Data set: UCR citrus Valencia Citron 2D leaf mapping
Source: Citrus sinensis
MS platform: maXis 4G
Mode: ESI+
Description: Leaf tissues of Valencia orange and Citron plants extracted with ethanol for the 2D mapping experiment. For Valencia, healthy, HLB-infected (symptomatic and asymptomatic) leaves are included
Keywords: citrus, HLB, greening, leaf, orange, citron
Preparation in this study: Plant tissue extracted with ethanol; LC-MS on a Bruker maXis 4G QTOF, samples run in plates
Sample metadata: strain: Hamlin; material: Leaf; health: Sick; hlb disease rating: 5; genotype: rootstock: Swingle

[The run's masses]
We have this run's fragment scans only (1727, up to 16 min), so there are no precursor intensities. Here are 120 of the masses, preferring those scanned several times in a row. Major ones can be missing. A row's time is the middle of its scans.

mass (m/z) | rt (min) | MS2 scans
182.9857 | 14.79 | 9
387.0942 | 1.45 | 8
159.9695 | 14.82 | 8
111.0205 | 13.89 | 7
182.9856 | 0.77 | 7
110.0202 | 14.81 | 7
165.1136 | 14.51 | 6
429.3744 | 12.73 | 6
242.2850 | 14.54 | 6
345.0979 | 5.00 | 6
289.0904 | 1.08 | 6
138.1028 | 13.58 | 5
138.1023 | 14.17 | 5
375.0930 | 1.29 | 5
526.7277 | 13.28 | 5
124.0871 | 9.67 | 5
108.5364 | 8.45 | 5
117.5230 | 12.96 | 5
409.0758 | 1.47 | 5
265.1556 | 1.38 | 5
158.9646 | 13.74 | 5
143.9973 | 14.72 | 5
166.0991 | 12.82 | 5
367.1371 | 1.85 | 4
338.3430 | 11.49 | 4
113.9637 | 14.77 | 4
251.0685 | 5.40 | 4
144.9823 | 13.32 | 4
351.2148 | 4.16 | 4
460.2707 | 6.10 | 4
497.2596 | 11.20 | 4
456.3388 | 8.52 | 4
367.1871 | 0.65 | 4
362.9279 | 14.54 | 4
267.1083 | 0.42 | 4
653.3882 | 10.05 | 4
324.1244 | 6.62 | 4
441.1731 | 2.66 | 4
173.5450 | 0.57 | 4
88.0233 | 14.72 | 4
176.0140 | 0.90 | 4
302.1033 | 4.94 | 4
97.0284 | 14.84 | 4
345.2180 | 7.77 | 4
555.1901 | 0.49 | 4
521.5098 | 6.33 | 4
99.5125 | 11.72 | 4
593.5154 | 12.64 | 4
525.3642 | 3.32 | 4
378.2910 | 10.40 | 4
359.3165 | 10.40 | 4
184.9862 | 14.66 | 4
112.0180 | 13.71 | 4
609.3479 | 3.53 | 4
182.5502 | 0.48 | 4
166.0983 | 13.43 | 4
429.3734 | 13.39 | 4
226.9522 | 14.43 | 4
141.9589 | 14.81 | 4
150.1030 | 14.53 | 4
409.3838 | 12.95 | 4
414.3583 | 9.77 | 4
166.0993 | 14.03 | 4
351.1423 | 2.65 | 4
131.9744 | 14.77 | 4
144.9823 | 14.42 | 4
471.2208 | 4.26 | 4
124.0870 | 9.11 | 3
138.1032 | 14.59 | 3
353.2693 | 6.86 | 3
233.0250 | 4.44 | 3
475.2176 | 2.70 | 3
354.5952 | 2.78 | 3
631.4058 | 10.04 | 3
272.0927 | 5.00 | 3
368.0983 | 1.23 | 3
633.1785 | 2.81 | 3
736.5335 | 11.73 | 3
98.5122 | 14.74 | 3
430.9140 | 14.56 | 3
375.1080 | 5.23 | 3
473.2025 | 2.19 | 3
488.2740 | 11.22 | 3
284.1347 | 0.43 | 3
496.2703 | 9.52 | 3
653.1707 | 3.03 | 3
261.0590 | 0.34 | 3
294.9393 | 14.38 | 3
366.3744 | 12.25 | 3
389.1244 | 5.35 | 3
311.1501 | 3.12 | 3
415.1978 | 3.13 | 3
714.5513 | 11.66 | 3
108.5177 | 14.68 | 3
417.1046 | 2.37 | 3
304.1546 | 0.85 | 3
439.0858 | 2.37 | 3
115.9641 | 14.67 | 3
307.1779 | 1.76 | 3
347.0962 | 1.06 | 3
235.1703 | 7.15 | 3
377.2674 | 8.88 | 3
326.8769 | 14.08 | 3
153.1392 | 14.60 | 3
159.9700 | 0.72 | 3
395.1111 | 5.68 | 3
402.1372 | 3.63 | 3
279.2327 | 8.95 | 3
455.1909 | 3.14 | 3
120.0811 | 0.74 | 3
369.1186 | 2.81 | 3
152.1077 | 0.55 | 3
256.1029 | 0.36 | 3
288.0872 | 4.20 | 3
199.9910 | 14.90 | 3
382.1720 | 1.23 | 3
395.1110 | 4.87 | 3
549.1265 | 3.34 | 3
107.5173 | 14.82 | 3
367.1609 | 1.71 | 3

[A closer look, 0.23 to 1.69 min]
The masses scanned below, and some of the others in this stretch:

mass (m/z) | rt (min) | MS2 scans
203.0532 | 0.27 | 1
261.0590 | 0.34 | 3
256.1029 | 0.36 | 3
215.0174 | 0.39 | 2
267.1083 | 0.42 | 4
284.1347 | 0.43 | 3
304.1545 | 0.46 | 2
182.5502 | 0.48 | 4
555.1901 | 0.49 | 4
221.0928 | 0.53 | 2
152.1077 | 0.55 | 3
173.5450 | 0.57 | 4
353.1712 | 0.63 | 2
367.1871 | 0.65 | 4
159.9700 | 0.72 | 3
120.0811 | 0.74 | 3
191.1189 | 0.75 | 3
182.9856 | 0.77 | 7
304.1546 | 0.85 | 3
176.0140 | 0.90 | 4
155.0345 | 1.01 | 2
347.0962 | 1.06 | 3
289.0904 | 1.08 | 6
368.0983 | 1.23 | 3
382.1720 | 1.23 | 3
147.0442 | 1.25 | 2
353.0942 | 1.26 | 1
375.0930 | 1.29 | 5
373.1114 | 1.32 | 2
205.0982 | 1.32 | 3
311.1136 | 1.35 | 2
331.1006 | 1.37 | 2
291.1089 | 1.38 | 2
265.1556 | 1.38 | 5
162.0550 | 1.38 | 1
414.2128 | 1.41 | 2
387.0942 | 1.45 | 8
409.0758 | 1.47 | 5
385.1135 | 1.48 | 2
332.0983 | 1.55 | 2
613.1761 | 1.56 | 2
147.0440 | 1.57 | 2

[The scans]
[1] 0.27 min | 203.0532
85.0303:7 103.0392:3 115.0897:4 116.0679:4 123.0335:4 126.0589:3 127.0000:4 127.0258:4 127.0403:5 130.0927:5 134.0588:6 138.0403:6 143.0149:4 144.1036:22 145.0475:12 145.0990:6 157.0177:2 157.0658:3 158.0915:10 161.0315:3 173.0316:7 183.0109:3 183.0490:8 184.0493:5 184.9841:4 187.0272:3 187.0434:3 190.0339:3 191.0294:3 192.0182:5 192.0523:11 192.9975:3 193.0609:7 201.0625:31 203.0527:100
Fragments with one fitting formula: 103.0392 C4H7O3+.

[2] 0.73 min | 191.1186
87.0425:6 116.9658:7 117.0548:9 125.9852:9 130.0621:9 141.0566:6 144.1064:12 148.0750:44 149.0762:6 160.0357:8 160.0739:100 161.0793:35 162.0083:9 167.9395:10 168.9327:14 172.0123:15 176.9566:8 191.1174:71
The ion is C11H15N2O+. A better scan would help confirm this.

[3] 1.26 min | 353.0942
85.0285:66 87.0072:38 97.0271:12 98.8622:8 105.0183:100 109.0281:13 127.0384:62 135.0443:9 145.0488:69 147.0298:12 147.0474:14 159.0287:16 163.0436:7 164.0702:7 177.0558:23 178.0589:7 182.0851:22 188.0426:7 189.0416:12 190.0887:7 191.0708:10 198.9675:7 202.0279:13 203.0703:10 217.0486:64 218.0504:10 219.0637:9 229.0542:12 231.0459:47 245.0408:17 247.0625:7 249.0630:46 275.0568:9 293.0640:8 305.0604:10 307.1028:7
Fragments with one fitting formula: 105.0183 C3H5O4+, 87.0072 C3H3O3+, 85.0285 C4H5O2+.

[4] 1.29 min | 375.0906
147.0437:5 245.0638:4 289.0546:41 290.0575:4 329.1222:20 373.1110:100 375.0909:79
Ion C13H20NaO11+, likely [M+Na]+ of C13H20O11; structure open.

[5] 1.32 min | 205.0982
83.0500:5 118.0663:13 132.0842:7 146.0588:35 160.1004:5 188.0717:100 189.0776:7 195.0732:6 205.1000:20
Ion C11H13N2O2+, likely [M+H]+ of C11H12N2O2; structure open. A better scan would help confirm this. Estimated probability 0.90.
Structure candidates for C11H12N2O2 [M+H]+, most likely first:
  Tryptophan, NC(Cc1c[nH]c2ccccc12)C(=O)O (37%)
  2-(1H-indol-3-ylmethylamino)acetic acid, O=C(O)CNCc1c[nH]c2ccccc12 (18%)
  not listed (45%)
Peak assignments:
  83.0500 C5H7O+ (loss of C6H6N2O)
  118.0663 C8H8N+ (loss of C3H5NO2)
  188.0717 C11H10NO2+ (loss of NH3)
  205.1000 C11H13N2O2+ precursor

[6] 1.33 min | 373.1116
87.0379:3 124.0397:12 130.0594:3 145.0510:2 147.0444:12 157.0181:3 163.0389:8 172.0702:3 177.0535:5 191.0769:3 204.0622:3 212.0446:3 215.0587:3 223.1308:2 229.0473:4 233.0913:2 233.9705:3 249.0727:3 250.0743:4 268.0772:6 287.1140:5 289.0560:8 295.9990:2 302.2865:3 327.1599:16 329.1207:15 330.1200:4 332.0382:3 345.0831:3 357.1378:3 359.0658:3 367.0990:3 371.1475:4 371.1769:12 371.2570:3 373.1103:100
Best ion formula, uncertain: C14H22NaO10+. A better scan would help confirm this.

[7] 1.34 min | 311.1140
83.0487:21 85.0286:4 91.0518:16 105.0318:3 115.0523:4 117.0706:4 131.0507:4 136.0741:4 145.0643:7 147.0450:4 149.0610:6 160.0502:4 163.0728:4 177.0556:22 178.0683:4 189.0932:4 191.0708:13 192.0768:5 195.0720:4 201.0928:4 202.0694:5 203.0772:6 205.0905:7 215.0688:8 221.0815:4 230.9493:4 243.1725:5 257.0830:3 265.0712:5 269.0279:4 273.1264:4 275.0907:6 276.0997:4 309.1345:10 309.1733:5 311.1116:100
Best ion formula, uncertain: C15H19O7+. A better scan would help confirm this. Estimated probability 0.86.
Peak assignments:
  83.0487 C5H7O+
  85.0286 C4H5O2+
  117.0706 C9H9+ (loss of C6H10O7)
  131.0507 C9H7O+ (loss of C6H12O6)
  145.0643 C10H9O+ (loss of C5H10O6)
  147.0450 C9H7O2+ (loss of C6H12O5)
  149.0610 C9H9O2+ (loss of C6H10O5)
  177.0556 C10H9O3+ (loss of C5H10O4)
  189.0932 C12H13O2+ (loss of C3H6O5)
  191.0708 C11H11O3+ (loss of C4H8O4)
  201.0928 C13H13O2+ (loss of C2H6O5)
  215.0688 C13H11O3+
  221.0815 C12H13O4+ (loss of C3H6O3)
  257.0830 C15H13O4+ (loss of 3 H2O)
  265.0712 C13H13O6+ (loss of C2H6O)
  275.0907 C15H15O5+ (loss of 2 H2O)
  311.1116 C15H19O7+ precursor

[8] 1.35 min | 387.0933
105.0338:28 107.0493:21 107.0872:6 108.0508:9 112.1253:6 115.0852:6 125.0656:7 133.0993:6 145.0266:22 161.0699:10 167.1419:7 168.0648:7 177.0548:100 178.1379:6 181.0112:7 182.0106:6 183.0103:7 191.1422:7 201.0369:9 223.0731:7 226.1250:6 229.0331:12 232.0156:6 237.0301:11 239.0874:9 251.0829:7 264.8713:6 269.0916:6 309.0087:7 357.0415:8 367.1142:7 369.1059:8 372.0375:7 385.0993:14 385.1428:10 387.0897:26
Ion C16H19O11+, likely [M+H]+ of C16H18O11; structure open. A better scan would help confirm this. Estimated probability 0.91.
Peak assignments:
  105.0338 C7H5O+
  107.0493 C7H7O+
  107.0872 C8H11+
  177.0548 C10H9O3+
  229.0331 C9H9O7+ (loss of C7H10O4)
  387.0897 C16H19O11+ precursor

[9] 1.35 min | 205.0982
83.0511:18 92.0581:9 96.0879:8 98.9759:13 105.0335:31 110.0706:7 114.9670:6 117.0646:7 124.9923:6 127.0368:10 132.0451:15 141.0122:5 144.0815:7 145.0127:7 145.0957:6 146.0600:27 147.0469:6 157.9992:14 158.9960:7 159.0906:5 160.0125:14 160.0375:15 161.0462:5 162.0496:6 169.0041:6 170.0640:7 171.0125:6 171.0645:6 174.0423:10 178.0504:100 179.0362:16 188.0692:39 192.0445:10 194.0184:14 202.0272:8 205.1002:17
Ion C11H13N2O2+, likely [M+H]+ of C11H12N2O2; structure open. Some main peaks are unassigned, so the spectrum may be mixed.

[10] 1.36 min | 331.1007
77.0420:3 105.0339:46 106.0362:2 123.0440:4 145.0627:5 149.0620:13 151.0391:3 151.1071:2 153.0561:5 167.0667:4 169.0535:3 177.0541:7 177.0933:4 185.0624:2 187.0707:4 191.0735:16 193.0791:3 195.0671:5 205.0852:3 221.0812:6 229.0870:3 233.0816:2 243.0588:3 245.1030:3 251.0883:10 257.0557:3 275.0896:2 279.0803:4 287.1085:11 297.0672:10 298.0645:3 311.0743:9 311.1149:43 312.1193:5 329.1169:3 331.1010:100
Best ion formula, uncertain: C12H20NaO9+. This ion alone may not settle the call.

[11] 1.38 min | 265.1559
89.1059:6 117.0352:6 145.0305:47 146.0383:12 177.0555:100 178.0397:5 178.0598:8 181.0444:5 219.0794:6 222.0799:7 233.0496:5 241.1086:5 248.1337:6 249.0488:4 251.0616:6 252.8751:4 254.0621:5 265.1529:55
[M+H]+ of C14H20N2O3; best candidate, uncertain: Feruloylputrescine, COc1cc(C=CC(=O)NCCCCN)ccc1O. Estimated probability 0.60. Class: Cinnamic acids and derivatives.
Structure candidates for C14H20N2O3 [M+H]+, most likely first:
  Feruloylputrescine, COc1cc(C=CC(=O)NCCCCN)ccc1O (60%)
  COc1ccc(C=CC(=O)NCCCCN)cc1O (8%)
  not listed (32%)
Peak assignments:
  117.0352 C8H5O+ (loss of C6H16N2O2)
  177.0555 C10H9O3+ (loss of C4H12N2)
  265.1529 C14H21N2O3+ precursor

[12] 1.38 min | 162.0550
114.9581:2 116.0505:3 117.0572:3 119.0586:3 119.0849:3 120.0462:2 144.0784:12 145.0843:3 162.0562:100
Ion C9H8NO2+, likely [M+H]+ of C9H7NO2; structure open.

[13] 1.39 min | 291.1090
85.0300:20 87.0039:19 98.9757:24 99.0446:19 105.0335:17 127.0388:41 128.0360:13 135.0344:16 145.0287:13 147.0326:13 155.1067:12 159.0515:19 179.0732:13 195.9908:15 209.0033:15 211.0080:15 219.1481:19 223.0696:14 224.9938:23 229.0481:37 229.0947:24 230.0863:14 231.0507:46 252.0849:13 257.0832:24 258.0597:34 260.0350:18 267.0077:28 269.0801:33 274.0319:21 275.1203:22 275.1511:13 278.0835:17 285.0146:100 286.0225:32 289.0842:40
The ion is C12H19O8+. A better scan would help confirm this. Some main peaks are unassigned, so the spectrum may be mixed.

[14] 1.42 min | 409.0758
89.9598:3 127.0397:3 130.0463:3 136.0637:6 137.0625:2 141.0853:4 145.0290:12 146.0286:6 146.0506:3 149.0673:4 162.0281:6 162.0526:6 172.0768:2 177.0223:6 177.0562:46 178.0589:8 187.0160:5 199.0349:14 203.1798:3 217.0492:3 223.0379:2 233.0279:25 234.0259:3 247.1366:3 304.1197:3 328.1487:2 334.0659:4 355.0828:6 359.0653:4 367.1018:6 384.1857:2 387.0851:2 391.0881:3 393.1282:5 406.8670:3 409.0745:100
Comes out with scan 8, and together they fit one molecule, C16H18O11, as [M+H]+ there and [M+Na]+ here. [M+Na]+ of C16H18O11, probably O-Feruloylgalactaric acid, COc1cc(C=CC(=O)OC(C(=O)O)C(O)C(O)C(O)C(=O)O)ccc1O. Estimated probability 0.80. Class: Organooxygen compounds. A better scan would help confirm this.
Structure candidates for C16H18O11 [M+Na]+, most likely first:
  O-Feruloylgalactaric acid, COc1cc(C=CC(=O)OC(C(=O)O)C(O)C(O)C(O)C(=O)O)ccc1O (80%)
  not listed (20%)
Peak assignments:
  127.0397 C6H7O3+
  145.0290 C9H5O2+
  177.0562 C10H9O3+ feruloyl acylium
  409.0745 C16H18NaO11+ precursor

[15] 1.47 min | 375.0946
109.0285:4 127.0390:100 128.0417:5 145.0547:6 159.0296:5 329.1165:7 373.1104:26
Ion C15H19O11+, likely [M+H]+ of C15H18O11; structure open. Estimated probability 0.76.
Structure candidates for C15H18O11 [M+H]+, most likely first:
  Cc1occc(=O)c1OC1OC(COC(=O)CC(=O)O)C(O)C(O)C1O (in silico) (15%)
  not listed (85%)
Peak assignments:
  109.0285 C6H5O2+
  127.0390 C6H7O3+
  159.0296 C6H7O5+

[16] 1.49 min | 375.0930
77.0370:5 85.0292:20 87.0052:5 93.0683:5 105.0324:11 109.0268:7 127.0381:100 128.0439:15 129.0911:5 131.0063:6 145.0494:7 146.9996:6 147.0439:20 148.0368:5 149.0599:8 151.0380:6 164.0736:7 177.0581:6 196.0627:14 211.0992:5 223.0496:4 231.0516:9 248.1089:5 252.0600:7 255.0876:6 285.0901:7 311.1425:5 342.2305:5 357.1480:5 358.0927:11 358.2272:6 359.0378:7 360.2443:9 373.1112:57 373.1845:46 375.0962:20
Ion C15H19O11+, likely [M+H]+ of C15H18O11; structure open. A better scan would help confirm this. Estimated probability 0.75.
Structure candidates for C15H18O11 [M+H]+, most likely first:
  Cc1occc(=O)c1OC1OC(COC(=O)CC(=O)O)C(O)C(O)C1O (in silico) (11%)
  not listed (89%)
Peak assignments:
  85.0292 C4H5O2+
  105.0324 C7H5O+
  127.0381 C6H7O3+
  129.0911 C7H13O2+
  145.0494 C6H9O4+
  147.0439 C9H7O2+
  149.0599 C9H9O2+
  151.0380 C8H7O3+
  231.0516 C9H11O7+ (loss of C6H8O4)
  255.0876 C12H15O6+ (loss of C3H4O5)
  375.0962 C15H19O11+ precursor

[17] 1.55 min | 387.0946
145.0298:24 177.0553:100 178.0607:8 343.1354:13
Appears at about the same time as scan 14, and together they fit one molecule, C16H18O11, as [M+Na]+ there and [M+H]+ here. [M+H]+ of C16H18O11; best candidate, uncertain: O-Feruloylgalactaric acid, COc1cc(C=CC(=O)OC(C(=O)O)C(O)C(O)C(O)C(=O)O)ccc1O. This ion alone may not settle the call. Estimated probability 0.65.
Peak assignments:
  145.0298 C9H5O2+
  177.0553 C10H9O3+

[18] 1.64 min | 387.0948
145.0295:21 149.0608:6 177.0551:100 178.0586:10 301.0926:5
This mass peaks at the same time as that of scan 14, and together they fit one molecule, C16H18O11, as [M+Na]+ there and [M+H]+ here. [M+H]+ of C16H18O11; best candidate, uncertain: O-Feruloylgalactaric acid, COc1cc(C=CC(=O)OC(C(=O)O)C(O)C(O)C(O)C(=O)O)ccc1O. Estimated probability 0.50.
Structure candidates for C16H18O11 [M+H]+, most likely first:
  O-Feruloylgalactaric acid, COc1cc(C=CC(=O)OC(C(=O)O)C(O)C(O)C(O)C(=O)O)ccc1O (50%)
  not listed (50%)
Peak assignments:
  145.0295 C9H5O2+
  149.0608 C9H9O2+
  177.0551 C10H9O3+
  301.0926 C13H17O8+ (loss of C3H2O3)

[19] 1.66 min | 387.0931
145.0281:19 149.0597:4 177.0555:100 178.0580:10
This mass peaks at the same time as that of scan 14, and the two masses fit one molecule, C16H18O11, as [M+Na]+ there and [M+H]+ here. [M+H]+ of C16H18O11; best candidate, uncertain: O-Feruloylgalactaric acid, COc1cc(C=CC(=O)OC(C(=O)O)C(O)C(O)C(O)C(=O)O)ccc1O. Estimated probability 0.50.
Structure candidates for C16H18O11 [M+H]+, most likely first:
  O-Feruloylgalactaric acid, COc1cc(C=CC(=O)OC(C(=O)O)C(O)C(O)C(O)C(=O)O)ccc1O (50%)
  not listed (50%)
Peak assignments:
  145.0281 C9H5O2+
  149.0597 C9H9O2+
  177.0555 C10H9O3+

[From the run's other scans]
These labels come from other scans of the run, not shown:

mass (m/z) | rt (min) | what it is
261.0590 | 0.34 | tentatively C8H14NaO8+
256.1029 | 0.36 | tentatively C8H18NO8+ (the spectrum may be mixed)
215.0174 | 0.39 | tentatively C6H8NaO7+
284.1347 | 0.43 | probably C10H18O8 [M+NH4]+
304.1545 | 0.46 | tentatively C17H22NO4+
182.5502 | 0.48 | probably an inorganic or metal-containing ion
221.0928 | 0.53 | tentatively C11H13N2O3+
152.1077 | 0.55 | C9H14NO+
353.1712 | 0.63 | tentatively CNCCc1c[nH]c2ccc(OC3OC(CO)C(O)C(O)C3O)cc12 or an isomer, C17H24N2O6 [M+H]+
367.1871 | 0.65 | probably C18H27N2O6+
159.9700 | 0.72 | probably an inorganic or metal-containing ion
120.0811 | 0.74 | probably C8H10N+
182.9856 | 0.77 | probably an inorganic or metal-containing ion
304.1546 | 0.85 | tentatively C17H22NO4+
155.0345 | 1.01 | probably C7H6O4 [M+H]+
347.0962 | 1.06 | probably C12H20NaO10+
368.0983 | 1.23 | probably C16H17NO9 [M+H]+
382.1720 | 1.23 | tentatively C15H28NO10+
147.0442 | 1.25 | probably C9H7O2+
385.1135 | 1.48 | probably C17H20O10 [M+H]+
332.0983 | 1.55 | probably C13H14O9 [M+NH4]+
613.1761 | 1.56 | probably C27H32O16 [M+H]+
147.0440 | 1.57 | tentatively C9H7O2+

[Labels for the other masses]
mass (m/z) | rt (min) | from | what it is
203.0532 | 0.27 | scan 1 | unknown
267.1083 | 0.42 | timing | probably [M+H]+ of the molecule that gives 284.1347 (C10H18O8)
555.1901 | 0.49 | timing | probably [2M+Na]+ of the molecule that gives 284.1347 (C10H18O8)
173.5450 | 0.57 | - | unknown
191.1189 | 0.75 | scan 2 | probably C11H15N2O+
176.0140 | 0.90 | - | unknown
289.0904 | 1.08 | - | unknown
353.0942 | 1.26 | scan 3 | unknown
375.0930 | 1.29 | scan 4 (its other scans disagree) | probably C13H20O11 [M+Na]+
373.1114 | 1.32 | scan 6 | tentatively C14H22NaO10+
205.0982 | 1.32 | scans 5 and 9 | probably C11H12N2O2 [M+H]+
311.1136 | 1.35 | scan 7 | tentatively C15H19O7+
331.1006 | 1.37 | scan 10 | tentatively C12H20NaO9+
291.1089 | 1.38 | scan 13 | probably C12H19O8+ (the spectrum may be mixed)
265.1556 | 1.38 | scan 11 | tentatively Feruloylputrescine, C14H20N2O3 [M+H]+
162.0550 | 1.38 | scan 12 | probably C9H7NO2 [M+H]+
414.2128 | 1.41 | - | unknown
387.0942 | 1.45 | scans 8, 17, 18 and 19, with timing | probably [M+H]+ of the molecule that gives 409.0758 (likely O-Feruloylgalactaric acid)
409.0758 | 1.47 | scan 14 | likely O-Feruloylgalactaric acid, C16H18O11 [M+Na]+

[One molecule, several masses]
- At 0.43 min, 3 masses probably come from one molecule, C10H18O8: 284.1347 [M+NH4]+, 267.1083 [M+H]+ and 555.1901 [2M+Na]+.
- At 1.47 min, 2 masses probably come from one molecule, likely O-Feruloylgalactaric acid (C16H18O11): 409.0758 [M+Na]+ and 387.0942 [M+H]+.